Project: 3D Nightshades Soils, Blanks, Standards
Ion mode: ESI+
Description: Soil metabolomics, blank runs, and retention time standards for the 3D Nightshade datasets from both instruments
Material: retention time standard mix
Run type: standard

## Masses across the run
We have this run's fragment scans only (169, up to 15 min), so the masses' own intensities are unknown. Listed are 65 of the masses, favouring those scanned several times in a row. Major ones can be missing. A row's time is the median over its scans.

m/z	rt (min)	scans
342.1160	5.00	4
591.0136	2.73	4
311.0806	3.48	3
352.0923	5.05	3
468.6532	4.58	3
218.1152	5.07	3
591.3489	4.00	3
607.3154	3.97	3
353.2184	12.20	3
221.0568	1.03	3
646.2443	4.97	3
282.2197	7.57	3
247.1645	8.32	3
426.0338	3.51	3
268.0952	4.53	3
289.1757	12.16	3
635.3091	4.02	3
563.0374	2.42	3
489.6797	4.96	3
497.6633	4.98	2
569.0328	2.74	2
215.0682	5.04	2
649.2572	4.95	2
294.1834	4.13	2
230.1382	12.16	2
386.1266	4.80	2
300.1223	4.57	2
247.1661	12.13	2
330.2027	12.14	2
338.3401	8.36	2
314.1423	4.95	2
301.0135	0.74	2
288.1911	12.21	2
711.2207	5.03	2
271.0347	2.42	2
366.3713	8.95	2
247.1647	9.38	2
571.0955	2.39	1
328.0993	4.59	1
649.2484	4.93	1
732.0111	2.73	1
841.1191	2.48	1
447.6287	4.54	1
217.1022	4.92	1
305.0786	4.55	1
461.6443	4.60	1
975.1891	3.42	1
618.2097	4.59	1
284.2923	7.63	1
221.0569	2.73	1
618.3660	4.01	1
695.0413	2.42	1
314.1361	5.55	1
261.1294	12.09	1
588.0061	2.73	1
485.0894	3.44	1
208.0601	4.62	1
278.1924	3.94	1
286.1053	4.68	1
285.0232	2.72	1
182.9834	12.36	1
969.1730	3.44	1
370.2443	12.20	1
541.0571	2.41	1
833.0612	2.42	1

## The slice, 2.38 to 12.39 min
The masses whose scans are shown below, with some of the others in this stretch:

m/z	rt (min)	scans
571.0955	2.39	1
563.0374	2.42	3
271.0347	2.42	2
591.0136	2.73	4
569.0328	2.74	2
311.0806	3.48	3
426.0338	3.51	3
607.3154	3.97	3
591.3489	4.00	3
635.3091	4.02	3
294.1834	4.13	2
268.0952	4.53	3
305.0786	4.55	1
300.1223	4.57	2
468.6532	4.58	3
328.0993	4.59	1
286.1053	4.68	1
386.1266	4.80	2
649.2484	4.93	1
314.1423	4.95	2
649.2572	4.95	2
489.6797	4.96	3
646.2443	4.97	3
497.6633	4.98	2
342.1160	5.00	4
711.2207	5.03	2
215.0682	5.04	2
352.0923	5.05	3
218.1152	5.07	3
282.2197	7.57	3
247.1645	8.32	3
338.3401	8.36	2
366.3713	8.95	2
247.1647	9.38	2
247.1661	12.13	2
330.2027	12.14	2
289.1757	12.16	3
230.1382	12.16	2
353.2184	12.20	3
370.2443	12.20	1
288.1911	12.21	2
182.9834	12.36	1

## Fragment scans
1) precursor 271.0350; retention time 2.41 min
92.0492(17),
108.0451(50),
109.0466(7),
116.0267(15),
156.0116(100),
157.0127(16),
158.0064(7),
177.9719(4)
[M+H]+ of C9H10N4O2S2, probably sulfamethizole, Cc1nnc(NS(=O)(=O)c2ccc(N)cc2)s1.
Possible structures for C9H10N4O2S2 [M+H]+ (probability): sulfamethizole, Cc1nnc(NS(=O)(=O)c2ccc(N)cc2)s1 0.72; something else 0.28
Peak formulas, by exact mass: 92.0492: C6H6N+ from *c1ccc(N)cc1; 108.0451: C6H6NO+; 116.0267: C3H6N3S+; 156.0116: C6H6NO2S+ from *S(=O)(=O)c1ccc(N)cc1

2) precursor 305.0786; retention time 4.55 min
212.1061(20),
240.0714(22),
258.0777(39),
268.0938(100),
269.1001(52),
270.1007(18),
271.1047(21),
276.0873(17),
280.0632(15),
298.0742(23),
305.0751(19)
The ion is C17H14NaO4+. This ion alone may not settle the call. Some main peaks are unassigned, so the spectrum may be mixed.

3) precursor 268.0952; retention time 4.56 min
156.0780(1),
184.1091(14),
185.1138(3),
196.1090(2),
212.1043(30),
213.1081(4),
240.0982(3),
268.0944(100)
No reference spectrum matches. Candidate ion formulas, none certain: C9H19NO6P+ 0.21.

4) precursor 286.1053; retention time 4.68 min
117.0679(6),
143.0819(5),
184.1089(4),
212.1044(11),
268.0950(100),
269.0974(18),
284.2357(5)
[M+H]+ of C16H15NO4, probably Coumarin 343, O=C(O)c1cc2cc3c4c(c2oc1=O)CCCN4CCC3. Class: Coumarins and derivatives.
Possible structures for C16H15NO4 [M+H]+ (probability): Coumarin 343, O=C(O)c1cc2cc3c4c(c2oc1=O)CCCN4CCC3 0.82; something else 0.18
Peak formulas, by exact mass: 117.0679: C9H9+; 268.0950: C16H14NO3+ (H2O lost)

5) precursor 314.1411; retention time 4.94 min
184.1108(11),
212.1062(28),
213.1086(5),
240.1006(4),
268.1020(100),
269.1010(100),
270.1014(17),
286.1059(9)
Reads as calcium adduct ion (CaC17H24NO2+).

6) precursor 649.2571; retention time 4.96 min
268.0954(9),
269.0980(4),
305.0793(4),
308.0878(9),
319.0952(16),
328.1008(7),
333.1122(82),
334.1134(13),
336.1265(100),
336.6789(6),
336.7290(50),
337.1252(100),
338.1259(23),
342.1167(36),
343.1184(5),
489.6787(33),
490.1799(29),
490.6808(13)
Tentative composition C36H38N2NaO8+. This scan alone may not settle the call.

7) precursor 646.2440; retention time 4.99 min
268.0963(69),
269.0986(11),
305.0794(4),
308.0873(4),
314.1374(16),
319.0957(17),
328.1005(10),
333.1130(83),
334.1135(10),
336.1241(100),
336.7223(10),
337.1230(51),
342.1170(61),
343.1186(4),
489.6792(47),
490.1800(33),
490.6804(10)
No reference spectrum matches. Candidate ion formulas, none certain: C39H36NO8+ 0.14.

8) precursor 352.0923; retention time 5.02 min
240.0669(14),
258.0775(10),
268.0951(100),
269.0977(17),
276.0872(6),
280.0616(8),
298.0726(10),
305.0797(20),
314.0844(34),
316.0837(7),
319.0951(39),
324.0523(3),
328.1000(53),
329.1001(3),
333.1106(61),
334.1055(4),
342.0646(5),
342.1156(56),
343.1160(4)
Tentative composition C18H19KNO4+. This scan alone may not settle the call. Some main peaks are unassigned, so the spectrum may be mixed.

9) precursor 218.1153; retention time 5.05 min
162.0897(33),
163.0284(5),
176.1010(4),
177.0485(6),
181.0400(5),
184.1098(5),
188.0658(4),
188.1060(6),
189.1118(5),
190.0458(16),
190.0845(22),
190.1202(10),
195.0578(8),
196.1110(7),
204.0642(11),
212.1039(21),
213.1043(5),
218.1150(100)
The ion is C13H16NO2+. This scan alone may not settle the call.

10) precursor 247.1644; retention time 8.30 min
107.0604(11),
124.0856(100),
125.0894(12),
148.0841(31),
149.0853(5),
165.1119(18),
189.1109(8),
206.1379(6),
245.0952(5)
Tentative composition C12H19N6+.
Peak formulas, by exact mass: 107.0604: C6H7N2+; 124.0856: C6H10N3+; 165.1119: C8H13N4+ (C4H6N2 lost); 189.1109: C10H13N4+ (C2H6N2 lost); 206.1379: C10H16N5+ (C2H3N lost)

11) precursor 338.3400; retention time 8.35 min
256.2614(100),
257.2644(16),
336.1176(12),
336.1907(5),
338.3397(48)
Likely N-cyclohexylhexadecanamide, CCCCCCCCCCCCCCCC(=O)NC1CCCCC1 or a close isomer (C22H43NO, [M+H]+). Class: Fatty Acyls.
Peak formulas, by exact mass: 256.2614: C16H34NO+ (C6H10 lost); 338.3397: C22H44NO+ precursor

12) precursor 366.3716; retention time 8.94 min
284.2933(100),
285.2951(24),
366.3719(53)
Likely N-cyclohexyloctadecanamide, CCCCCCCCCCCCCCCCCC(=O)NC1CCCCC1 or a close isomer (C24H47NO, [M+H]+). Class: Fatty Acyls.
Peak formulas, by exact mass: 284.2933: C18H38NO+ (C6H10 lost); 366.3719: C24H48NO+ precursor

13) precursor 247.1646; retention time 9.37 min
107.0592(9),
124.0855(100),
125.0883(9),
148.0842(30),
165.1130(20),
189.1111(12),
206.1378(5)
Tentative composition C12H19N6+.
Peak formulas, by exact mass: 107.0592: C6H7N2+; 124.0855: C6H10N3+; 165.1130: C8H13N4+ (C4H6N2 lost); 189.1111: C10H13N4+ (C2H6N2 lost); 206.1378: C10H16N5+ (C2H3N lost)

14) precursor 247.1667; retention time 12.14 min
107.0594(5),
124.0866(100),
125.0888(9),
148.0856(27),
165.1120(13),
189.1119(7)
Tentative composition C12H19N6+.
Peak formulas, by exact mass: 107.0594: C6H7N2+; 124.0866: C6H10N3+; 148.0856: C8H10N3+ (C4H9N3 lost); 165.1120: C8H13N4+ (C4H6N2 lost); 189.1119: C10H13N4+ (C2H6N2 lost)

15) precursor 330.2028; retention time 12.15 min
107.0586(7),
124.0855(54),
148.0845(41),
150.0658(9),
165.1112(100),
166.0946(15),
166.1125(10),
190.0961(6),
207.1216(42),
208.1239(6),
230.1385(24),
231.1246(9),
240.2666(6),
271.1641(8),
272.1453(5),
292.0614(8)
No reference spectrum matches. Candidate ion formulas, none certain: C15H28N3O5+ 0.16.

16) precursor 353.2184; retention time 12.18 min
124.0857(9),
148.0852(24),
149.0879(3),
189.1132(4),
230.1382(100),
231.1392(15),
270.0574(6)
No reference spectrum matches. Candidate ion formulas, none certain: C17H29N4O4+ 0.16.

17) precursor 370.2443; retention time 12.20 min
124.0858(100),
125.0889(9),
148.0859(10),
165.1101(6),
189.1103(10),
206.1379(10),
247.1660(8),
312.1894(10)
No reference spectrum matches. No confident formula.

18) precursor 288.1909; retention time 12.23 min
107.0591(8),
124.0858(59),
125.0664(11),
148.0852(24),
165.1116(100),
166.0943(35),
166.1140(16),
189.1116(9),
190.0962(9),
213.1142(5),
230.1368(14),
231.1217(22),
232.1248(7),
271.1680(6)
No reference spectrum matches. Candidate ion formulas, none certain: C13H26N3O4+ 0.87. The first would be C13H25N3O4 as [M+H]+. Assuming C13H26N3O4+: assigned ions: 230.1368 C11H20NO4+, 213.1142 C11H17O4+, 190.0962 C10H12N3O+, 189.1116 C9H17O4+, 165.1116 C7H17O4+, 148.0852 C8H10N3+, 124.0858 C6H10N3+, 107.0591 C6H7N2+.

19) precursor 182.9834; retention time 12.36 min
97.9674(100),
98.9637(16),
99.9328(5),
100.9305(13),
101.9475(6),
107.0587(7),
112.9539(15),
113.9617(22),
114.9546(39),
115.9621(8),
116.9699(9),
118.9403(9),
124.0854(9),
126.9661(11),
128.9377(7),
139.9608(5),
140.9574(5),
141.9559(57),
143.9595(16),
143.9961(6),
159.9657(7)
Reads as inorganic or metal-containing ion.

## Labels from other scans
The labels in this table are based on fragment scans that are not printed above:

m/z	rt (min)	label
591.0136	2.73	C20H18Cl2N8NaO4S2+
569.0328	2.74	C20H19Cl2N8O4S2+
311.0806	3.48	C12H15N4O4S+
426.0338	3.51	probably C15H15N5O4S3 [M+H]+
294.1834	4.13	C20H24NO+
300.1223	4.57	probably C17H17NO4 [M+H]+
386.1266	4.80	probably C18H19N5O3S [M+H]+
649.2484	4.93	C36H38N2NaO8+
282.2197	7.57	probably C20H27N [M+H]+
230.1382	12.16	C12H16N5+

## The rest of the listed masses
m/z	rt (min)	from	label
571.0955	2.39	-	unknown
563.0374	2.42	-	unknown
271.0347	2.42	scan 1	likely sulfamethizole, C9H10N4O2S2 [M+H]+, often an added standard
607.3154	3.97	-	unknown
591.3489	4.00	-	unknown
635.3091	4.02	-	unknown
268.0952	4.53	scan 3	unknown
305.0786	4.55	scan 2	probably C17H14NaO4+ (the spectrum may be mixed)
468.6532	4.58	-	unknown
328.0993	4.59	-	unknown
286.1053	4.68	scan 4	likely Coumarin 343, C16H15NO4 [M+H]+, usually a lab contaminant
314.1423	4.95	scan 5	probably a calcium adduct ion
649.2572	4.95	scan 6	tentatively C36H38N2NaO8+
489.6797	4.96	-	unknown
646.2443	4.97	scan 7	unknown
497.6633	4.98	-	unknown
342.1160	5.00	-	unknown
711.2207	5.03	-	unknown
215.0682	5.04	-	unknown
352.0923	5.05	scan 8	tentatively C18H19KNO4+ (the spectrum may be mixed)
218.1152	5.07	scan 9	probably C13H16NO2+
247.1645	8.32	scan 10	tentatively C12H19N6+
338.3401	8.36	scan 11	likely N-cyclohexylhexadecanamide or an isomer, C22H43NO [M+H]+, usually a lab contaminant
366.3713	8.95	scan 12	likely N-cyclohexyloctadecanamide or an isomer, C24H47NO [M+H]+, usually a lab contaminant
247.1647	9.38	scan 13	tentatively C12H19N6+
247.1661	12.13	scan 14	tentatively C12H19N6+
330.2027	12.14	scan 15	unknown
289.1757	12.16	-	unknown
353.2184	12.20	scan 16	unknown
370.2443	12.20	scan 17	unknown
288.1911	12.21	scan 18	unknown
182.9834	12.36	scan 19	probably an inorganic or metal-containing ion